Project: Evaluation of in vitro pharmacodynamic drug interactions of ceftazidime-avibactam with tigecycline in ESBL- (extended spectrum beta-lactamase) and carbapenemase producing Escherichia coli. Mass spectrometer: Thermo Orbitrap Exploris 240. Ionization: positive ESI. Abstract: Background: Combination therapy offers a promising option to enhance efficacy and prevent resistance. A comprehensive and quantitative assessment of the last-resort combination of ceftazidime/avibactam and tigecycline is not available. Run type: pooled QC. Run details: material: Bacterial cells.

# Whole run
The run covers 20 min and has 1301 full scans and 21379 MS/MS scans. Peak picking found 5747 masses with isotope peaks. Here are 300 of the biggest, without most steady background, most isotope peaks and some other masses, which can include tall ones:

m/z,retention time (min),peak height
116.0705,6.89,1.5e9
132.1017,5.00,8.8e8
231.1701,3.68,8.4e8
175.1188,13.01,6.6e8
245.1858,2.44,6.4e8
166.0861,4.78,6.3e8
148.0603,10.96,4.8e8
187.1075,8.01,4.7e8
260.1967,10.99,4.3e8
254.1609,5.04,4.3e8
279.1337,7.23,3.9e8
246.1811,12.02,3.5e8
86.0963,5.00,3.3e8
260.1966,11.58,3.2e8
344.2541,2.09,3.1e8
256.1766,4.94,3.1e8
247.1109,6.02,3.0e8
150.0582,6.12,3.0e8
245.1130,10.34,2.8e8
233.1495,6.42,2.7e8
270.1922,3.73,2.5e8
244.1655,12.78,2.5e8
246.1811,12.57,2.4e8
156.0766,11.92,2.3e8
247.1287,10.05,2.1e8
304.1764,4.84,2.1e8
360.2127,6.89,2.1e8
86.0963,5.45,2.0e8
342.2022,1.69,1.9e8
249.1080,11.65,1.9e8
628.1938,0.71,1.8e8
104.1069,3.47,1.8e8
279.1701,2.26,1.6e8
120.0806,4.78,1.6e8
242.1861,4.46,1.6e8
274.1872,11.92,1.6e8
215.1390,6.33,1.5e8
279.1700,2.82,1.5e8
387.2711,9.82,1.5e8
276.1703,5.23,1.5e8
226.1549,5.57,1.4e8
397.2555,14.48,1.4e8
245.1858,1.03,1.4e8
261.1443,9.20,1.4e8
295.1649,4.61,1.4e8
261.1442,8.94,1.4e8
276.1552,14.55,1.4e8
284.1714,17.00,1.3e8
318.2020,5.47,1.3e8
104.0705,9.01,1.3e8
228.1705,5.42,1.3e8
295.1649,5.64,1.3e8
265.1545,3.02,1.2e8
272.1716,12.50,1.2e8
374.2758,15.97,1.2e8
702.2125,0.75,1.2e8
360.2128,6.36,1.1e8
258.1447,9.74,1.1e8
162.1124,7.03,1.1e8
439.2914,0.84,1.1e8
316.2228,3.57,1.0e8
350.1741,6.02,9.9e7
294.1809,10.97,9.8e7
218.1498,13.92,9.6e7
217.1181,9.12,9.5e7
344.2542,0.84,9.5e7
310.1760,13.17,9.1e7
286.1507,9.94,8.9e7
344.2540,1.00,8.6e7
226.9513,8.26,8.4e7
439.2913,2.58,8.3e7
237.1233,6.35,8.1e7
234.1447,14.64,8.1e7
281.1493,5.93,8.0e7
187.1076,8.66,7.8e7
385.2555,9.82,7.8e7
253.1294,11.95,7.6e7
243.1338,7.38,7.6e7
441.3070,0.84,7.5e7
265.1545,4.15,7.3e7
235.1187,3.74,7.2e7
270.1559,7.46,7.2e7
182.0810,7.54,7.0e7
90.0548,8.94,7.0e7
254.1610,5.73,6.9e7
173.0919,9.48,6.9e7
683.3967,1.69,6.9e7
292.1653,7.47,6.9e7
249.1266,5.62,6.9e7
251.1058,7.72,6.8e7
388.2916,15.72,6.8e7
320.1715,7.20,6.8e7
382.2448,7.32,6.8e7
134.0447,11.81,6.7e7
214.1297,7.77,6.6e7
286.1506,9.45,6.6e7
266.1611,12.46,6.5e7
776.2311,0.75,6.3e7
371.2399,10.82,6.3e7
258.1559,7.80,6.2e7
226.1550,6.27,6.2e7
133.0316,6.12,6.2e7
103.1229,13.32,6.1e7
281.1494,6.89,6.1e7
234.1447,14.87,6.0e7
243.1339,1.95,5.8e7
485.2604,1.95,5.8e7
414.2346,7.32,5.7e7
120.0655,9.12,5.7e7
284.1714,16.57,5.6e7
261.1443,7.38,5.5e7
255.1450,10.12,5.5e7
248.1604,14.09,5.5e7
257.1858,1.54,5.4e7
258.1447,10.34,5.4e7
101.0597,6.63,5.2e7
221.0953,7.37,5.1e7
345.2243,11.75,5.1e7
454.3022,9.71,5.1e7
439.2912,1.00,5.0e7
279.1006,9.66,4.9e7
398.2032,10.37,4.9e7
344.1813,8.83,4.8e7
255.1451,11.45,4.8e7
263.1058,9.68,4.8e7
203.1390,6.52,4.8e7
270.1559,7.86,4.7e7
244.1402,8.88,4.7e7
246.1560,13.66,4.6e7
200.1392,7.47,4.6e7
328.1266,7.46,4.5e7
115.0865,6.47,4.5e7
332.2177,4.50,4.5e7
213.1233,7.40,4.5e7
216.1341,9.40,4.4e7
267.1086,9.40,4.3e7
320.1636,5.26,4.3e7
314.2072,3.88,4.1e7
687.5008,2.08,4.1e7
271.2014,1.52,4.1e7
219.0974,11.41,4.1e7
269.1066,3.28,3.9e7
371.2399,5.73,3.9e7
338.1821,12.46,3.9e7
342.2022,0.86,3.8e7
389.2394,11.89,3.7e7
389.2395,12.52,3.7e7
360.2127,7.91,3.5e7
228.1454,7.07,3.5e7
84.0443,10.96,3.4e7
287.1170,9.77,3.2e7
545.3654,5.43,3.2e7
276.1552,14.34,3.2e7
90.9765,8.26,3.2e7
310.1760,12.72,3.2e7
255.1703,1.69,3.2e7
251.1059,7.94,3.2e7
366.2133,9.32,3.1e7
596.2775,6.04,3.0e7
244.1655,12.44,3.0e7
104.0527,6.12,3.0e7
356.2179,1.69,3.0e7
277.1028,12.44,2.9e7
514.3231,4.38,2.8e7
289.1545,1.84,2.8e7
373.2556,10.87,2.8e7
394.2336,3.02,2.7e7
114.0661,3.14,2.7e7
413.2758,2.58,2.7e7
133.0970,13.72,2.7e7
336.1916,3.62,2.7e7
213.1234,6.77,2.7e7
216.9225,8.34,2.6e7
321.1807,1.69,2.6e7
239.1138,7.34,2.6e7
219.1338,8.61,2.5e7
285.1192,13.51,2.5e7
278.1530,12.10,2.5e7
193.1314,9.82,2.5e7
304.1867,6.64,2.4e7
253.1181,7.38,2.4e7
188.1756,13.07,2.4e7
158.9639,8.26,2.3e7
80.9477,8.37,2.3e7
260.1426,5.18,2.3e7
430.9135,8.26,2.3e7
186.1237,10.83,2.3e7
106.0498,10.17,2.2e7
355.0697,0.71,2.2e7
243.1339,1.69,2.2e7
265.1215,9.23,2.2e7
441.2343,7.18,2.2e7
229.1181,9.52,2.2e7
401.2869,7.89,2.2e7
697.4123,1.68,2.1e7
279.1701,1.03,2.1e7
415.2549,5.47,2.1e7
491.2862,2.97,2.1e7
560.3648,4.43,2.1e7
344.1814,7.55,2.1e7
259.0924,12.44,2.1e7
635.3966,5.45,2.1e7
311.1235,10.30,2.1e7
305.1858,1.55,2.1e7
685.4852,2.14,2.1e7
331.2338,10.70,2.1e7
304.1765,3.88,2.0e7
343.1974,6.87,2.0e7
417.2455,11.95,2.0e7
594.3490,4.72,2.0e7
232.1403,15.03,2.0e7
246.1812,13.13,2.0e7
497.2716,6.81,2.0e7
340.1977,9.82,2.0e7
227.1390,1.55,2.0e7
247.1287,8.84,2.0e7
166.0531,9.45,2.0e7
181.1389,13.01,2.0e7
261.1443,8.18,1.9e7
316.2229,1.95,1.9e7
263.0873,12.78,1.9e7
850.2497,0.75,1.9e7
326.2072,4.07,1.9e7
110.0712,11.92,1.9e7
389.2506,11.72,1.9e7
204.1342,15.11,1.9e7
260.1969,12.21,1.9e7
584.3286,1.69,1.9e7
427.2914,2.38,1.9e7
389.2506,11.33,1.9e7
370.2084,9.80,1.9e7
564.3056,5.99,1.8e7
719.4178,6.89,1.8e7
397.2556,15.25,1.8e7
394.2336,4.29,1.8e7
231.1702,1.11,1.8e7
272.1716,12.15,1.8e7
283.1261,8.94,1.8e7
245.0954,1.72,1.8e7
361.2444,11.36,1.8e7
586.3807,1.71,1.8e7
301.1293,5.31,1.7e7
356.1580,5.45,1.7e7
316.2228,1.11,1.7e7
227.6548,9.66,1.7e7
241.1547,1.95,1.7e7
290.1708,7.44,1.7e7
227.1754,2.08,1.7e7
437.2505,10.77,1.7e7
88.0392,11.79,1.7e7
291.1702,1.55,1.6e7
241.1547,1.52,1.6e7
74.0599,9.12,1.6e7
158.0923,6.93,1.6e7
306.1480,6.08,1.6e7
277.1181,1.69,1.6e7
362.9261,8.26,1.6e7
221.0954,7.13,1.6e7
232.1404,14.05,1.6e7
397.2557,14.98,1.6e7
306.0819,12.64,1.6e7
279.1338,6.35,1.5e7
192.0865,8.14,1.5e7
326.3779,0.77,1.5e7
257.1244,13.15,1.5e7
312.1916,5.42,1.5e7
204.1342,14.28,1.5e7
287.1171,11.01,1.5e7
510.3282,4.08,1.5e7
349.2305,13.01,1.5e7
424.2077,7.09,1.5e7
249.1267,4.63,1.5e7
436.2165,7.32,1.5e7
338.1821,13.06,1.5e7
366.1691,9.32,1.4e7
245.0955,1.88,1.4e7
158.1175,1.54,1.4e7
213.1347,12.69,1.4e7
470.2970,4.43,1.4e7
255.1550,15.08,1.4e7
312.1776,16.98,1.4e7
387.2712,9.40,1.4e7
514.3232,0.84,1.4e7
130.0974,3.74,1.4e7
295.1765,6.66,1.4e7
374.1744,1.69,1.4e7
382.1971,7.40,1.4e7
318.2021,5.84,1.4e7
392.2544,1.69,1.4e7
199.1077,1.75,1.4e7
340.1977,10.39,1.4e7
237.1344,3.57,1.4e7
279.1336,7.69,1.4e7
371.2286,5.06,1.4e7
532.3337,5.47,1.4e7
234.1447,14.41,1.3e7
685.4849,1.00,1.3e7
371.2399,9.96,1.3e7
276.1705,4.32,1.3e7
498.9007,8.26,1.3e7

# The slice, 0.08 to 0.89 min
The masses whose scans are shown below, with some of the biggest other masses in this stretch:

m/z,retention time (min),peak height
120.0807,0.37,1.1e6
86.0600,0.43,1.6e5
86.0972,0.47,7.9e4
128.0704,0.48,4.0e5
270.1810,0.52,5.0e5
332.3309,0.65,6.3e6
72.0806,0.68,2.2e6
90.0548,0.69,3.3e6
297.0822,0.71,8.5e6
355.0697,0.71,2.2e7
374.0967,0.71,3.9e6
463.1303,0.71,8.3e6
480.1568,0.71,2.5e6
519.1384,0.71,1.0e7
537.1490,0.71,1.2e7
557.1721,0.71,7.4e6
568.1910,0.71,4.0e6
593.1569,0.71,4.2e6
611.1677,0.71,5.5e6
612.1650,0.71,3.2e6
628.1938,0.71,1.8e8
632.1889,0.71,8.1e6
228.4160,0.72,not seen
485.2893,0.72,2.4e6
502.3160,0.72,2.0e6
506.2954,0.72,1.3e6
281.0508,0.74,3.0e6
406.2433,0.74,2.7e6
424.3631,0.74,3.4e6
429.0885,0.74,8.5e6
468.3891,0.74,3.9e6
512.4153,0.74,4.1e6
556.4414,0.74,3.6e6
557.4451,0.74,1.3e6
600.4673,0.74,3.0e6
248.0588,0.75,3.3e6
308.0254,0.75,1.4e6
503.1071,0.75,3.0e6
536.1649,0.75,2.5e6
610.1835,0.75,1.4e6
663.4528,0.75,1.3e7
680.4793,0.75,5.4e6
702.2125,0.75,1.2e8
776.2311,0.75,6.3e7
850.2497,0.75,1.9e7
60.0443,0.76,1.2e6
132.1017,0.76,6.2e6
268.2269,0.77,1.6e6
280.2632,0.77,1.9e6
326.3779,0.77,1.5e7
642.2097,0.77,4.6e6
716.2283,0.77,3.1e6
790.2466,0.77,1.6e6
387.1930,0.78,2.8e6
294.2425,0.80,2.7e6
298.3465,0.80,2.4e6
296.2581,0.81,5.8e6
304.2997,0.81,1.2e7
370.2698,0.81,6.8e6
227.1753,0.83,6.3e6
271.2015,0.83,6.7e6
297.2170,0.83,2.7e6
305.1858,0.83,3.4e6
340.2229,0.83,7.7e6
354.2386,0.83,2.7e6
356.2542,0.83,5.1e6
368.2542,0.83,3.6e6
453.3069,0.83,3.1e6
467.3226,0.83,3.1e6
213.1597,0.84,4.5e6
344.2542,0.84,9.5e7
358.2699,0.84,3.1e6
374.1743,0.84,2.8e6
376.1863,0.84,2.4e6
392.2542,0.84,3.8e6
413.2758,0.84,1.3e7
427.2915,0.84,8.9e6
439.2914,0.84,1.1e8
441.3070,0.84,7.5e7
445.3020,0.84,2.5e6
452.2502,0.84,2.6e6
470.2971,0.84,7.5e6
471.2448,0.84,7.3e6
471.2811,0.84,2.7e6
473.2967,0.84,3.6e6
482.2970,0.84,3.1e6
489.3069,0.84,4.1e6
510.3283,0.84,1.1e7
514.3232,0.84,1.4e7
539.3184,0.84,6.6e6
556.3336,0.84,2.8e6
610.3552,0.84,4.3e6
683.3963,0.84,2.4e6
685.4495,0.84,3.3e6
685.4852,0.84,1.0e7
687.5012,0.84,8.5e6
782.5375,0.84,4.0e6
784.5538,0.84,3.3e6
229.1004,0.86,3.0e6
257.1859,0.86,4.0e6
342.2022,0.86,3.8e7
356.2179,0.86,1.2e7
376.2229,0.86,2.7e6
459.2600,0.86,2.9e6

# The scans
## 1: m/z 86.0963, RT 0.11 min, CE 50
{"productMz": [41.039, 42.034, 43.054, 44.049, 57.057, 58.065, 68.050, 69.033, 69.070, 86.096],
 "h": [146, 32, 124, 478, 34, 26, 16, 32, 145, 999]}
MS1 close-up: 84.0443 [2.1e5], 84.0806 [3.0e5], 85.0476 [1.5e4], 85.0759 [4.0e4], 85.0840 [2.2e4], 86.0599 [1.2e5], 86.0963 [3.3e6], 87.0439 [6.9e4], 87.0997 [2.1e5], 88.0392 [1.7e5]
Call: The ion is C5H12N+. Possibly formed in the source.
Annotated peaks: m/z 41.039 C3H5+; m/z 42.034 C2H4N+; m/z 43.054 C3H7+; m/z 44.049 C2H6N+; m/z 58.065 C3H8N+; m/z 69.070 C5H9+; m/z 86.096 C5H12N+ (precursor)

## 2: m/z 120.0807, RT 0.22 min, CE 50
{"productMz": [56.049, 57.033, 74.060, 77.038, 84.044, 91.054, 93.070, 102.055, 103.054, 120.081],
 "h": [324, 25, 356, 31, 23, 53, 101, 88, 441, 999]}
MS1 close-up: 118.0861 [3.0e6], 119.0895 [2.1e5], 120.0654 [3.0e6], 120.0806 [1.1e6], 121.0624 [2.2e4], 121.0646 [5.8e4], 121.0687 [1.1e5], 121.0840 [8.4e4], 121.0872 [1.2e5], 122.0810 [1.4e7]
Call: The ion is C8H10N+. Possibly formed in the source.
Annotated peaks: m/z 56.049 C3H6N+; m/z 77.038 C6H5+; m/z 91.054 C7H7+; m/z 93.070 C7H9+; m/z 103.054 C8H7+; m/z 120.081 C8H10N+ (precursor)

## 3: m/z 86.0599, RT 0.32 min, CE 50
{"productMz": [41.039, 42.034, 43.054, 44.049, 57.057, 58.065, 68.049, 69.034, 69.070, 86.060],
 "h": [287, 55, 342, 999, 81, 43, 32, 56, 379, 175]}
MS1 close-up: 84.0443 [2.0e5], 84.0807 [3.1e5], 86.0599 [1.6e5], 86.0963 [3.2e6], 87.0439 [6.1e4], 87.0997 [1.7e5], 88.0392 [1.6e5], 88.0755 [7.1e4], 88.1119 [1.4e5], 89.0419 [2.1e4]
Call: C4H8NO+; most likely C4H7NO as [M+H]+. No structure assigned.
Ranked candidates for C4H7NO [M+H]+: pyrrolidin-3-one, O=C1CCNC1 (0.10); 2-methylazetidin-3-one, CC1NCC1=O (0.03); something else (0.87)
Annotated peaks: m/z 41.039 C3H5+; m/z 42.034 C2H4N+; m/z 43.054 C3H7+; m/z 44.049 C2H6N+; m/z 58.065 C3H8N+; m/z 69.034 C4H5O+; m/z 86.060 C4H8NO+ (precursor)

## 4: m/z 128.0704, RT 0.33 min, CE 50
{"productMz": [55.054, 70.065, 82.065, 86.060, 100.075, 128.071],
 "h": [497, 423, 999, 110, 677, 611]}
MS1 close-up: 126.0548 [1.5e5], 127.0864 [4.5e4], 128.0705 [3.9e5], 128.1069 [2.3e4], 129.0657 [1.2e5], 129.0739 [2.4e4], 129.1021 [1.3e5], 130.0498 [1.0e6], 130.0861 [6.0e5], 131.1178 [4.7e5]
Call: C6H10NO2+; most likely C6H9NO2 as [M+H]+. No structure assigned.
Annotated peaks: m/z 55.054 C4H7+; m/z 70.065 C4H8N+; m/z 82.065 C5H8N+; m/z 86.060 C4H8NO+; m/z 100.075 C5H10NO+; m/z 128.071 C6H10NO2+ (precursor)

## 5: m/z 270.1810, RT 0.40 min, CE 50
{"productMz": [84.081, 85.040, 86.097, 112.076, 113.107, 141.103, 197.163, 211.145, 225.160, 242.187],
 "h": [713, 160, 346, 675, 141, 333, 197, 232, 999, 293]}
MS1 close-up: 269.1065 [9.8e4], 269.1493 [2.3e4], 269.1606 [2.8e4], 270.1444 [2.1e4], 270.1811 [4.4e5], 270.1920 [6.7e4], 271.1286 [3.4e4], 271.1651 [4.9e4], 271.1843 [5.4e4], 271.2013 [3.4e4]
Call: The ion is C13H24N3O3+. Likely class: Carboxylic acids and derivatives.
Annotated peaks: m/z 84.081 C5H10N+; m/z 85.040 C3H5N2O+; m/z 86.097 C5H12N+; m/z 112.076 C6H10NO+; m/z 113.107 C6H13N2+; m/z 141.103 C7H13N2O+; m/z 225.160 C12H21N2O2+; m/z 242.187 C12H24N3O2+

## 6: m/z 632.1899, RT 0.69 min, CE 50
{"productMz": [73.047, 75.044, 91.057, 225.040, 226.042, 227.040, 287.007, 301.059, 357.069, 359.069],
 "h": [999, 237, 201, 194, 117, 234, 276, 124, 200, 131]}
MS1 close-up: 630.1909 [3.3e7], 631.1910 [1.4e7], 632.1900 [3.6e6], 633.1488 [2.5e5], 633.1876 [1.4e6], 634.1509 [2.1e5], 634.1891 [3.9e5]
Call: Fragments with one fitting formula: 75.044 C3H7O2+.

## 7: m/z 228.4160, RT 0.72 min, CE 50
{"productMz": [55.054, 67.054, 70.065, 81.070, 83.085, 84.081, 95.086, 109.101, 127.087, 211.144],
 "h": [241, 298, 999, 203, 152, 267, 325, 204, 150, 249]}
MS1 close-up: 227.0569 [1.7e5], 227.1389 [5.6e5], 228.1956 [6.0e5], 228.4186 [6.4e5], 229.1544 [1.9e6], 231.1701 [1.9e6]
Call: Unknown.

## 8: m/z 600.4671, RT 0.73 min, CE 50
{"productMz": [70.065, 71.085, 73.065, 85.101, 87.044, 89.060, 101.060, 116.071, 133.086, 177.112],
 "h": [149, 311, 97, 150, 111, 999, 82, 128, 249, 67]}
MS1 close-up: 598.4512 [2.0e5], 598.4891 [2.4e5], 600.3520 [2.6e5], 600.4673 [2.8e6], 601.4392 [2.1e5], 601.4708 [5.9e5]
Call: The ion is C30H66NO10+.
Annotated peaks: m/z 71.085 C5H11+; m/z 73.065 C4H9O+; m/z 85.101 C6H13+; m/z 87.044 C4H7O2+; m/z 89.060 C4H9O2+; m/z 101.060 C5H9O2+; m/z 133.086 C6H13O3+; m/z 177.112 C8H17O4+

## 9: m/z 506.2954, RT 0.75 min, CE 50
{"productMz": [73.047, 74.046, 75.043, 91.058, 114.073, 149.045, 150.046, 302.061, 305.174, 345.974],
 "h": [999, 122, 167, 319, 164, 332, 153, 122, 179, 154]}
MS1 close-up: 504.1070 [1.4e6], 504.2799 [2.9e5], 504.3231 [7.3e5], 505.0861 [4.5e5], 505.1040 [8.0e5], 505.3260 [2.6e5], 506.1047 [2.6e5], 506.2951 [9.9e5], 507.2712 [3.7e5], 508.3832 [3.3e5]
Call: Fragments with one fitting formula: 149.045 C6H5N4O+.

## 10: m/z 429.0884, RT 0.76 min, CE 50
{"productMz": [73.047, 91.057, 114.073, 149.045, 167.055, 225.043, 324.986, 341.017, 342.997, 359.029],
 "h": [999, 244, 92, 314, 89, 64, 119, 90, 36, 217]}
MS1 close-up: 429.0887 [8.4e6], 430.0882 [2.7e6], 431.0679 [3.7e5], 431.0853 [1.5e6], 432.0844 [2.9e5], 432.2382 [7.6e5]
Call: Reads as siloxane background ion.

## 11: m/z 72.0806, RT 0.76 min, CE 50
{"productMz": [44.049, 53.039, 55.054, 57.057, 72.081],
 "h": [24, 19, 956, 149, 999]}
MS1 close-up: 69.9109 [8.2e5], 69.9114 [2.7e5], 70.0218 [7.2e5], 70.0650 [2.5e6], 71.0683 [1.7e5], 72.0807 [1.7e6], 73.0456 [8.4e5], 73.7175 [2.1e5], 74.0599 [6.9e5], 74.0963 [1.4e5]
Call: The ion is C4H10N+. Possibly formed in the source.
Annotated peaks: m/z 55.054 C4H7+; m/z 72.081 C4H10N+ (precursor)

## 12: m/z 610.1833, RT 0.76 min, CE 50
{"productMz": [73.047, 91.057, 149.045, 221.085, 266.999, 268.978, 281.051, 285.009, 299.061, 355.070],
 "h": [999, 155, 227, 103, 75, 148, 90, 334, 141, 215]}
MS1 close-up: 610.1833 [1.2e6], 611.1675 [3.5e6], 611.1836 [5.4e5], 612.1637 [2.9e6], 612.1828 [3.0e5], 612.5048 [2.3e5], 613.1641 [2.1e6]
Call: Reads as siloxane background ion.

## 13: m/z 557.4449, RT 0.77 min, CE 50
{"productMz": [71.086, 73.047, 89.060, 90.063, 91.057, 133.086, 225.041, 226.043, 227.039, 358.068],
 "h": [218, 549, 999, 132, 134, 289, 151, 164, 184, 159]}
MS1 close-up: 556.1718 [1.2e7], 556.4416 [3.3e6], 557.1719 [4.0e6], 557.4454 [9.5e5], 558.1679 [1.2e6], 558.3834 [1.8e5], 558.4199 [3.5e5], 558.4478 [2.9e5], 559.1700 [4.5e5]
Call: The ion is C28H62NO9+. The selected precursor is its M+1 isotope peak. The spectrum may be mixed.

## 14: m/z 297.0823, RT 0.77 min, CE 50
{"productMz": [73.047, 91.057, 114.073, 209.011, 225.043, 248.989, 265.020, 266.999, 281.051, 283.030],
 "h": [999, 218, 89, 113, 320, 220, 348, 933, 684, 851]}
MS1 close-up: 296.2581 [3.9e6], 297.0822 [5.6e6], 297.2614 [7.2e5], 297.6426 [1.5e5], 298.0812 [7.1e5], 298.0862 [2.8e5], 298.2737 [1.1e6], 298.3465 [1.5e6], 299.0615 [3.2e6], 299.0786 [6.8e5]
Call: No confident match or formula.

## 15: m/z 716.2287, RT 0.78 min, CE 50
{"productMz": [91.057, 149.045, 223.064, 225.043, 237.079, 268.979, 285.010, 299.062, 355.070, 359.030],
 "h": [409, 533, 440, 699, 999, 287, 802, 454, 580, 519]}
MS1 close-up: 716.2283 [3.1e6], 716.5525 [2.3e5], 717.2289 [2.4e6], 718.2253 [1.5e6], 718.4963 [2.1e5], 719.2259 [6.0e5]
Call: Fragments with one fitting formula: 149.045 C5H9O5+.

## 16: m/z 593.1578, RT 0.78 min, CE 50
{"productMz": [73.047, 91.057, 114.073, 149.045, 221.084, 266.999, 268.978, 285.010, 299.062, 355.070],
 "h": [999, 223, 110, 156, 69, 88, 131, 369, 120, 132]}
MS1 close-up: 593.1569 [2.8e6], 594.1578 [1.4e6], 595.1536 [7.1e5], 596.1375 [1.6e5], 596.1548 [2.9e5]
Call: Reads as siloxane background ion.

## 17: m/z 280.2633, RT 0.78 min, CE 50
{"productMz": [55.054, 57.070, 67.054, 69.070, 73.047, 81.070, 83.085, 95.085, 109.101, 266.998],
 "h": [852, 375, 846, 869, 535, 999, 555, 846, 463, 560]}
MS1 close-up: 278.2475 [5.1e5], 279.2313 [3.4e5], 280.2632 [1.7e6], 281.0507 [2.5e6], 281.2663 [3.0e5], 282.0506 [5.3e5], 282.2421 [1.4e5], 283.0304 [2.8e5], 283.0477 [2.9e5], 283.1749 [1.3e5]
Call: Tentatively the lipid FA 18:2 amide (C18H33NO, [M+H]+).
Annotated peaks: m/z 55.054 C4H7+; m/z 57.070 C4H9+; m/z 67.054 C5H7+; m/z 69.070 C5H9+; m/z 81.070 C6H9+; m/z 83.085 C6H11+; m/z 95.085 C7H11+; m/z 109.101 C8H13+

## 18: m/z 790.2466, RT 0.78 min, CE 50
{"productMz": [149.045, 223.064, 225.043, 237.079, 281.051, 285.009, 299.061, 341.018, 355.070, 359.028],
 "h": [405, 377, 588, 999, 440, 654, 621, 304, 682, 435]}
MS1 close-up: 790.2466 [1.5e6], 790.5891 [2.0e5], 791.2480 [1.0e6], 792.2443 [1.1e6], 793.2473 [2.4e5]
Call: Fragments with one fitting formula: 149.045 C5H9O5+.

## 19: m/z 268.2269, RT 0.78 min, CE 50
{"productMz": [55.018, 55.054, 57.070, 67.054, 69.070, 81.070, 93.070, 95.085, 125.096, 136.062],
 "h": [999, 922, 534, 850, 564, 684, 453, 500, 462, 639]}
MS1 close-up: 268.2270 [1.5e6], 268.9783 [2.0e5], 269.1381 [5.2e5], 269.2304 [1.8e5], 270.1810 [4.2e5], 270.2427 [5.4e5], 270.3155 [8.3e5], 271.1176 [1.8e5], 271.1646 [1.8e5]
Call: The ion is C16H30NO2+.
Annotated peaks: m/z 55.018 C3H3O+; m/z 55.054 C4H7+; m/z 57.070 C4H9+; m/z 67.054 C5H7+; m/z 69.070 C5H9+; m/z 81.070 C6H9+; m/z 93.070 C7H9+; m/z 95.085 C7H11+; m/z 125.096 C8H13O+

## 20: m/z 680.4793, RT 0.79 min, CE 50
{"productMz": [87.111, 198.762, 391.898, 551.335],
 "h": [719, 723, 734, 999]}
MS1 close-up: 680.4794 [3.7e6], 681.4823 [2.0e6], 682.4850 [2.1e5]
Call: Tentative composition C42H67NO4P+. This scan alone may not settle the call. Much of the strong signal is not assigned to this ion.

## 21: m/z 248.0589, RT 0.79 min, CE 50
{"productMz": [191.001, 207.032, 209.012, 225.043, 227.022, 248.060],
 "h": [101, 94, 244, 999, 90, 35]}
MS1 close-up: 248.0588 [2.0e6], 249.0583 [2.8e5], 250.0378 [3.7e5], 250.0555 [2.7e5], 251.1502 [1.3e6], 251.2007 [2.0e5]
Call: Reads as siloxane background ion.

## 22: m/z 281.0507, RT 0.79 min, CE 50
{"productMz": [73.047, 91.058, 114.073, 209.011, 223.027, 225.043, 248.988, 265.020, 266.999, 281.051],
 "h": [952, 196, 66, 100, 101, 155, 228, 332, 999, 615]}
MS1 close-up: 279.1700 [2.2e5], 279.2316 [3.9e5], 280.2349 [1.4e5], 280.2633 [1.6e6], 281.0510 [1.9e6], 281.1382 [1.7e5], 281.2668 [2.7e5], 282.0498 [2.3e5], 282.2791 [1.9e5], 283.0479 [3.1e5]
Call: Reads as siloxane background ion.

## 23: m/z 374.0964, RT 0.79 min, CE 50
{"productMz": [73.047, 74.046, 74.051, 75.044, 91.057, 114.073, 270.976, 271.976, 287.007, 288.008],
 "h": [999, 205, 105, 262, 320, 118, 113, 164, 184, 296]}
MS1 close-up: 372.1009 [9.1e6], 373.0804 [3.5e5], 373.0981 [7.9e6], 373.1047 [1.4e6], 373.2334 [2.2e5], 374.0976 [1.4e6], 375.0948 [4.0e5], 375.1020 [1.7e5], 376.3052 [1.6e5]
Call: Fragments with one fitting formula: 75.044 C3H7O2+.

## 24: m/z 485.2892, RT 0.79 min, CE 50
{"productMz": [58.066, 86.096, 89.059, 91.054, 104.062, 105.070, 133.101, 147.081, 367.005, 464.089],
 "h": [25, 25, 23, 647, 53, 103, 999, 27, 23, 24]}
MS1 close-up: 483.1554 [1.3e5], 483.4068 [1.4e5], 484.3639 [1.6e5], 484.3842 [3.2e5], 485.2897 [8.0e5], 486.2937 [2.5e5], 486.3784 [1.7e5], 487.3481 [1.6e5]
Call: Likely CCCc1ccc(C2OC(C(O)CO)C3OC(c4ccc(CCC)cc4)OC(CCC)C3O2)cc1 (C29H40O6, [M+H]+). Likely class: Benzene and substituted derivatives.
Ranked candidates for C29H40O6 [M+H]+: CCCc1ccc(C2OC(C(O)CO)C3OC(c4ccc(CCC)cc4)OC(CCC)C3O2)cc1 (0.86); something else (0.14)
Annotated peaks: m/z 91.054 C7H7+ benzyl/tropylium; m/z 105.070 C8H9+; m/z 133.101 C10H13+

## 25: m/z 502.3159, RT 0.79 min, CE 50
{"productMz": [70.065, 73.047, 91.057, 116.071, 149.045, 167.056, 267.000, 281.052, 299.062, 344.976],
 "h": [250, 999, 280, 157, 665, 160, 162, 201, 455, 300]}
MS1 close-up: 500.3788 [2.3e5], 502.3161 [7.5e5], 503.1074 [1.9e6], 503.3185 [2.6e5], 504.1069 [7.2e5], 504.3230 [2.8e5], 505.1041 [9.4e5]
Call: Appears at about the same time as scan 24, and together they fit one molecule, C29H40O6, as [M+H]+ there and [M+NH4]+ here. Going by this scan only: Fragments with one fitting formula: 116.071 C5H10NO2+, 70.065 C4H8N+. Possible markers: 70.065 (proline immonium).

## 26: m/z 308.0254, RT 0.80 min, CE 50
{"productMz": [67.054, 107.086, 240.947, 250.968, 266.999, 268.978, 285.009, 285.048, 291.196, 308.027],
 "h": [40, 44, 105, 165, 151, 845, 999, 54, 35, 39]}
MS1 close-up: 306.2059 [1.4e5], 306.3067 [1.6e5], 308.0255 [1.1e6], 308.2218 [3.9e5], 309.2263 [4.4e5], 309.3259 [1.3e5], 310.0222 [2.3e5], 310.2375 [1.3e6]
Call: Reads as siloxane background ion.

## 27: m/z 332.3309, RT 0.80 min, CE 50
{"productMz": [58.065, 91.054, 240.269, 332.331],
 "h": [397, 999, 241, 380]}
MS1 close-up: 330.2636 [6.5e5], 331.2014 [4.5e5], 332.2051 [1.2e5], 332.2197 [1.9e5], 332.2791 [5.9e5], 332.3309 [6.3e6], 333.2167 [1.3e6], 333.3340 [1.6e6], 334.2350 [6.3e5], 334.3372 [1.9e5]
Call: Benzyl-dimethyl-tetradecylammonium, CCCCCCCCCCCCCC[N+](C)(C)Cc1ccccc1 or a close isomer (C23H42N, [M]+). Likely class: Benzene and substituted derivatives.
Annotated peaks: m/z 58.065 C3H8N+; m/z 91.054 C7H7+; m/z 240.269 C16H34N+; m/z 332.331 C23H42N+ (precursor)

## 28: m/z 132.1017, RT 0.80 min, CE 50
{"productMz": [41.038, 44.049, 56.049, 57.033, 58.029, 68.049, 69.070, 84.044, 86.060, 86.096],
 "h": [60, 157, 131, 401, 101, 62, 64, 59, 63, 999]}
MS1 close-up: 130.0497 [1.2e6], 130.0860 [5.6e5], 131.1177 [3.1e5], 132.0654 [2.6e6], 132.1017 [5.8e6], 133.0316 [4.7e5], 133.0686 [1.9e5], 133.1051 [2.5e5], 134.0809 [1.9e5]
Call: [M+H]+ of C6H13NO2; probably Leucine, CC(C)CC(N)C(=O)O or a near isomer. Likely class: Carboxylic acids and derivatives.
Annotated peaks: m/z 41.038 C3H5+; m/z 44.049 C2H6N+; m/z 56.049 C3H6N+; m/z 57.033 C3H5O+; m/z 58.029 C2H4NO+; m/z 68.049 C4H6N+; m/z 69.070 C5H9+; m/z 84.044 C4H6NO+; m/z 86.060 C4H8NO+; m/z 86.096 C5H12N+

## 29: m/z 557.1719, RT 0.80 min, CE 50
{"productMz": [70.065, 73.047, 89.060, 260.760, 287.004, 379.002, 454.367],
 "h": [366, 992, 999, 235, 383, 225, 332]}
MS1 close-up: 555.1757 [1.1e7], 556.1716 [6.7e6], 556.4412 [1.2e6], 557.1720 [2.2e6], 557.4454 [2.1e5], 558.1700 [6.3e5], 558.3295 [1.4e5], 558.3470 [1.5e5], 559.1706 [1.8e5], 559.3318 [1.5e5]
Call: Fragments with one fitting formula: 89.060 C4H9O2+, 70.065 C4H8N+. Possible markers: 89.060 (polyethylene glycol unit), 70.065 (proline immonium).

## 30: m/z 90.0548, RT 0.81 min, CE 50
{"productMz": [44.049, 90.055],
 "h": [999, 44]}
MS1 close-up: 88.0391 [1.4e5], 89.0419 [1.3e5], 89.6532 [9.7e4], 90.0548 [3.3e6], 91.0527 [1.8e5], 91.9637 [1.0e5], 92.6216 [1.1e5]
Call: C3H8NO2+; most likely C3H7NO2 as [M+H]+. No structure assigned.
Annotated peaks: m/z 44.049 C2H6N+; m/z 90.055 C3H8NO2+ (precursor)

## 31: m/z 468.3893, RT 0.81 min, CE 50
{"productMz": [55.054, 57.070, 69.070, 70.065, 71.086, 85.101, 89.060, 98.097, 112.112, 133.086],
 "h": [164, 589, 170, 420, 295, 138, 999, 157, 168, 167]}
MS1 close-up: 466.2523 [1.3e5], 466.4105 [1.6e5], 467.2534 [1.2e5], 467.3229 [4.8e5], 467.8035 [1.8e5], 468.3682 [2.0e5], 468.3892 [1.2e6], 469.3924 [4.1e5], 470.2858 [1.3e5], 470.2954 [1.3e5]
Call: The ion is C24H54NO7+. Likely class: Organooxygen compounds. This scan alone may not settle the call.
Annotated peaks: m/z 55.054 C4H7+; m/z 57.070 C4H9+; m/z 69.070 C5H9+; m/z 71.086 C5H11+; m/z 85.101 C6H13+

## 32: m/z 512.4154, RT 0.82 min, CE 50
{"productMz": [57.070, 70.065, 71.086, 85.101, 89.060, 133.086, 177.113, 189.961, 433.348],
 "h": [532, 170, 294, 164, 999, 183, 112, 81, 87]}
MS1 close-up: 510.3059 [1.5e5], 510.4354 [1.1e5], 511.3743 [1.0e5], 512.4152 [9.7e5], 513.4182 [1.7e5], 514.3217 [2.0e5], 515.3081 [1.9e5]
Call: Tentatively Dodecylheptaglycol, CCCCCCCCCCCCOCCOCCOCCOCCOCCOCCOCCO or a related isomer (C26H54O8, [M+NH4]+). Likely class: Organooxygen compounds.
Annotated peaks: m/z 57.070 C4H9+; m/z 71.086 C5H11+; m/z 85.101 C6H13+; m/z 89.060 C4H9O2+; m/z 133.086 C6H13O3+

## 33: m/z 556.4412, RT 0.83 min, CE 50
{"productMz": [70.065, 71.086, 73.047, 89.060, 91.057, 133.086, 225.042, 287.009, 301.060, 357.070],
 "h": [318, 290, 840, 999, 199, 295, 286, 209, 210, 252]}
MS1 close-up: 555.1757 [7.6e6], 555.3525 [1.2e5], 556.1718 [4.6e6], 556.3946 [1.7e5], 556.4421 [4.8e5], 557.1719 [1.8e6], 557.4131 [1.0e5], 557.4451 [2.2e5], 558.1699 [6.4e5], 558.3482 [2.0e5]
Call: The ion is C28H62NO9+. The spectrum may be mixed.

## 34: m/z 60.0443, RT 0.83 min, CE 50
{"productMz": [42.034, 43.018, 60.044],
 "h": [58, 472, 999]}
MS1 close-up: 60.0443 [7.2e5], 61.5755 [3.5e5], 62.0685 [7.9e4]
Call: Likely Acetamide, CC(N)=O (C2H5NO, [M+H]+).
Ranked candidates for C2H5NO [M+H]+: Acetamide, CC(N)=O (0.81); something else (0.19)
Annotated peaks: m/z 42.034 C2H4N+; m/z 43.018 C2H3O+; m/z 60.044 C2H6NO+ (precursor)

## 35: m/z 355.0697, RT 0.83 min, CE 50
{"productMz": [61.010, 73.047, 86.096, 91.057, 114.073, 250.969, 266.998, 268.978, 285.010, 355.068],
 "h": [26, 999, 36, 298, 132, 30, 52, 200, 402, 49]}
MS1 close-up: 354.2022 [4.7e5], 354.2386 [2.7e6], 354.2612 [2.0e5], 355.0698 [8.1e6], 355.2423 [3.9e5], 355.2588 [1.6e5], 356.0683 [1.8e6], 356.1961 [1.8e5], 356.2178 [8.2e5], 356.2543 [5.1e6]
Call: Reads as siloxane background ion.

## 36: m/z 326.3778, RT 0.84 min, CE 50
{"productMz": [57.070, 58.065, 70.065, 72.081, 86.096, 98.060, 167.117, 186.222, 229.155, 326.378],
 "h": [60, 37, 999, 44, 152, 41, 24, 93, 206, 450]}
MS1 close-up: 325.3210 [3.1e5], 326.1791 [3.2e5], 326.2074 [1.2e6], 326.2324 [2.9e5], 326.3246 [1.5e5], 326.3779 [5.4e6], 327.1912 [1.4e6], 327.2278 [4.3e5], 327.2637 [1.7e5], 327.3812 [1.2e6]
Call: The ion is C22H48N+.

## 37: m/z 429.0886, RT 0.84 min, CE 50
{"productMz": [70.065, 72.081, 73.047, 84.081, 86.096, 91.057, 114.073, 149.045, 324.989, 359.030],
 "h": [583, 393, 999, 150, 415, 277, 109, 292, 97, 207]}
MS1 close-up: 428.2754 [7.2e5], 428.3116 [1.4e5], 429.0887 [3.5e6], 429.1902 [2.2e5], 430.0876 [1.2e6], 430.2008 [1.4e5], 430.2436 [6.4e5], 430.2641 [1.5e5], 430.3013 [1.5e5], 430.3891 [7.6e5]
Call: Reads as siloxane background ion. This scan alone may not settle the call.

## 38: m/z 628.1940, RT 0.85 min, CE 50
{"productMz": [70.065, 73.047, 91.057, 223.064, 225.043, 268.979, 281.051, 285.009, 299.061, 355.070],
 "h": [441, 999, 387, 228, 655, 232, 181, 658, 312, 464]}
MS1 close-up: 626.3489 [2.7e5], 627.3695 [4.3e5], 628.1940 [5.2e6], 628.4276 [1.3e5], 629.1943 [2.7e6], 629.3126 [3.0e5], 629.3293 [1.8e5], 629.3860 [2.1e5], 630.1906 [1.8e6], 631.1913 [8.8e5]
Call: Fragments with one fitting formula: 70.065 C4H8N+. Possible markers: 70.065 (proline immonium).

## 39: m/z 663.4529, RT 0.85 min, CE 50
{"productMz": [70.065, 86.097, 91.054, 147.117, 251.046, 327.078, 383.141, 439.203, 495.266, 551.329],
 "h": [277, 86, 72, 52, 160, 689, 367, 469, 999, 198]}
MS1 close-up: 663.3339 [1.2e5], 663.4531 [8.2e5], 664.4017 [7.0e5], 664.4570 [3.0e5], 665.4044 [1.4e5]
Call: Fragments with one fitting formula: 91.054 C7H7+, 86.097 C5H12N+, 70.065 C4H8N+. Possible markers: 70.065 (proline immonium).

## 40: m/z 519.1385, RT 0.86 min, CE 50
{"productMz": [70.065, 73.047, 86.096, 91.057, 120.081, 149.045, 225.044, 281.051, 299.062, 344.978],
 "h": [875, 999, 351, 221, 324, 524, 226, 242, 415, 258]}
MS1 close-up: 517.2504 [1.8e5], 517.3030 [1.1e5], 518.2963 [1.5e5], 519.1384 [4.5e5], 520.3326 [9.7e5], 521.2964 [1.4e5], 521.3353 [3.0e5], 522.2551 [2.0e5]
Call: Fragments with one fitting formula: 149.045 C5H9O5+, 120.081 C8H10N+, 86.096 C5H12N+, 70.065 C4H8N+. Possible markers: 120.081 (phenylalanine immonium), 86.096 (leucine or isoleucine immonium), 70.065 (proline immonium).

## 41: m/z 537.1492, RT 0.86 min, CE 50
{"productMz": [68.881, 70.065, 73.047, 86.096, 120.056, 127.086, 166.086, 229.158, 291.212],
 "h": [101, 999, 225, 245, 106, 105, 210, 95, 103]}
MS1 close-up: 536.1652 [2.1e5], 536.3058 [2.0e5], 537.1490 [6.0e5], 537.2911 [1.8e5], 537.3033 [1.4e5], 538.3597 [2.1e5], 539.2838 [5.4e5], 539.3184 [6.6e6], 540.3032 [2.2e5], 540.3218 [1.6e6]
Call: Reads as siloxane background ion. This scan alone may not settle the call.

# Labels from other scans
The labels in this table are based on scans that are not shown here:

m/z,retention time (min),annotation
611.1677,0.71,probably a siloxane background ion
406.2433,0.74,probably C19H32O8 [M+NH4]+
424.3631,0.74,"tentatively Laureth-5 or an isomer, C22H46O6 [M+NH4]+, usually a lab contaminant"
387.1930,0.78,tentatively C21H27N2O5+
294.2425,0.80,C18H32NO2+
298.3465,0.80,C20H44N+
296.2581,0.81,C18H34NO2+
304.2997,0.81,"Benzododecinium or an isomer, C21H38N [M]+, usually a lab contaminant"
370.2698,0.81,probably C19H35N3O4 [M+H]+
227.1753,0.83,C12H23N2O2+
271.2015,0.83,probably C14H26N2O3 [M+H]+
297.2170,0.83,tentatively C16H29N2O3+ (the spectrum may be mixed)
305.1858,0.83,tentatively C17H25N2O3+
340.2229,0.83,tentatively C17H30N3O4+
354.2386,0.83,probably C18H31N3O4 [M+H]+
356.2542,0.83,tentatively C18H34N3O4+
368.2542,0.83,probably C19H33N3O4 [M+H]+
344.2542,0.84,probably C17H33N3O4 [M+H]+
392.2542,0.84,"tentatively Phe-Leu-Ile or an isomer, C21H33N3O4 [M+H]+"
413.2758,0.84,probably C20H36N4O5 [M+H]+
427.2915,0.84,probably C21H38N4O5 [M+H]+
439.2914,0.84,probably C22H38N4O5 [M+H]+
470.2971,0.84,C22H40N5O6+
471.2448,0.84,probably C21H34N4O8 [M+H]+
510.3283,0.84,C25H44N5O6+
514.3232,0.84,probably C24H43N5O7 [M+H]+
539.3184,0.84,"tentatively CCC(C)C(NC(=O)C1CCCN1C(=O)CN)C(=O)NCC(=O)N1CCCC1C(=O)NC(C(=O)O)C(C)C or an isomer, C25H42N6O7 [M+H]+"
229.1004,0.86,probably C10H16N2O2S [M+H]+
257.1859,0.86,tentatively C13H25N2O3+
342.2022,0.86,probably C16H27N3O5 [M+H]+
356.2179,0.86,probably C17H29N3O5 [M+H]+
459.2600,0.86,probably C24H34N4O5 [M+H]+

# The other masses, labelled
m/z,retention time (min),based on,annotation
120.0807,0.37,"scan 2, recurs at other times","C8H10N+ (perhaps background, or a peak's tail)"
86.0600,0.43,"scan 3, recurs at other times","probably C4H7NO [M+H]+ (perhaps background, or a peak's tail)"
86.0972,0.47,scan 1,C5H12N+
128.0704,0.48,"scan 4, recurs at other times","probably C6H9NO2 [M+H]+ (perhaps background, or a peak's tail)"
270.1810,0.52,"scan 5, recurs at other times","C13H24N3O3+ (perhaps background, or a peak's tail)"
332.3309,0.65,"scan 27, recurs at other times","Benzyl-dimethyl-tetradecylammonium or an isomer, C23H42N [M]+, usually a lab contaminant (perhaps background, or a peak's tail)"
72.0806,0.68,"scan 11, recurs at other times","C4H10N+ (perhaps background, or a peak's tail)"
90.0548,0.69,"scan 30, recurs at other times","probably C3H7NO2 [M+H]+ (perhaps background, or a peak's tail)"
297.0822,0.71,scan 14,unassigned
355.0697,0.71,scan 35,probably a siloxane background ion
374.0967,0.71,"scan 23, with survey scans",probably an isotope peak of 371.1010
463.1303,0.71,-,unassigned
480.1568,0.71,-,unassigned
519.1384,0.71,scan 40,unassigned
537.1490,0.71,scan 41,probably a siloxane background ion
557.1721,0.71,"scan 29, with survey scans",probably an isotope peak of 554.1754
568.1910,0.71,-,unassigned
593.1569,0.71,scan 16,probably a siloxane background ion
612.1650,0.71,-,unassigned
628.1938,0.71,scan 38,unassigned
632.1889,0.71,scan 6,unassigned
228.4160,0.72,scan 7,unassigned
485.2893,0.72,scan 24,"likely CCCc1ccc(C2OC(C(O)CO)C3OC(c4ccc(CCC)cc4)OC(CCC)C3O2)cc1, C29H40O6 [M+H]+"
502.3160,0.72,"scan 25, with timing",probably [M+NH4]+ of the molecule that gives 485.2893 (C29H40O6)
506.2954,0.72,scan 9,unassigned
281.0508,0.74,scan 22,probably a siloxane background ion
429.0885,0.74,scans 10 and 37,probably a siloxane background ion
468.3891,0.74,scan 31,"probably C24H54NO7+, in a PEG-type series, so probably a contaminant"
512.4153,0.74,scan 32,"tentatively Dodecylheptaglycol or an isomer, C26H54O8 [M+NH4]+, usually a lab contaminant"
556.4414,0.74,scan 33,"probably C28H62NO9+ (the spectrum may be mixed), in a PEG-type series, so probably a contaminant"
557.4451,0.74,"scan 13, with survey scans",probably an isotope peak of 556.4414
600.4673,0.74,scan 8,"C30H66NO10+, in a PEG-type series, so probably a contaminant"
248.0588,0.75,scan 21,probably a siloxane background ion
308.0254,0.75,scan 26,probably a siloxane background ion
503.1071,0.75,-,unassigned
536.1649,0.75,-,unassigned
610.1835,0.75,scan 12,probably a siloxane background ion
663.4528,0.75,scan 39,unassigned
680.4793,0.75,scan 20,tentatively C42H67NO4P+ (the spectrum may be mixed)
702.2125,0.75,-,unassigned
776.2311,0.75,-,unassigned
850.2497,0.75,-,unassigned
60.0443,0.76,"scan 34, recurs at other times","likely Acetamide, C2H5NO [M+H]+ (perhaps background, or a peak's tail)"
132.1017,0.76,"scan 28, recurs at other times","likely Leucine or an isomer, C6H13NO2 [M+H]+ (perhaps background, or a peak's tail)"
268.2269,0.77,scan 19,C16H30NO2+
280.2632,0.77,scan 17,"tentatively FA 18:2 amide, C18H33NO [M+H]+"
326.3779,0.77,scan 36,probably C22H48N+
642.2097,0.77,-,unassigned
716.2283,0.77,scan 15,unassigned
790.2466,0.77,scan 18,unassigned
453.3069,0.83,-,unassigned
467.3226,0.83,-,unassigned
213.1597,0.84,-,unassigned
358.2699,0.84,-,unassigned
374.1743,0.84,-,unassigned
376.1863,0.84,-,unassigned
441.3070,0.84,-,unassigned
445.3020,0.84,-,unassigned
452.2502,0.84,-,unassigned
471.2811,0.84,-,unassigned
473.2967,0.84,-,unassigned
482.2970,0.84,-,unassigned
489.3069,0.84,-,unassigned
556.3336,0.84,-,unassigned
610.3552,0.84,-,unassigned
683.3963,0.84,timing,probably [2M+H]+ of the molecule that gives 342.2022 (C16H27N3O5)
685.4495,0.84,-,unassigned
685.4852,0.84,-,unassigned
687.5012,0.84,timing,probably [2M+H]+ of the molecule that gives 344.2542 (C17H33N3O4)
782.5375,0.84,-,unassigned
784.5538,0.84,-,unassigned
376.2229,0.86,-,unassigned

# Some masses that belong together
- At 0.72 min, 2 masses probably come from one molecule, likely CCCc1ccc(C2OC(C(O)CO)C3OC(c4ccc(CCC)cc4)OC(CCC)C3O2)cc1 (C29H40O6): 485.2893 [M+H]+ and 502.3160 [M+NH4]+.
- At 0.84 min, 2 masses probably come from one molecule, C17H33N3O4: 344.2542 [M+H]+ and 687.5012 [2M+H]+.
- At 0.86 min, 2 masses probably come from one molecule, C16H27N3O5: 342.2022 [M+H]+ and 683.3963 [2M+H]+.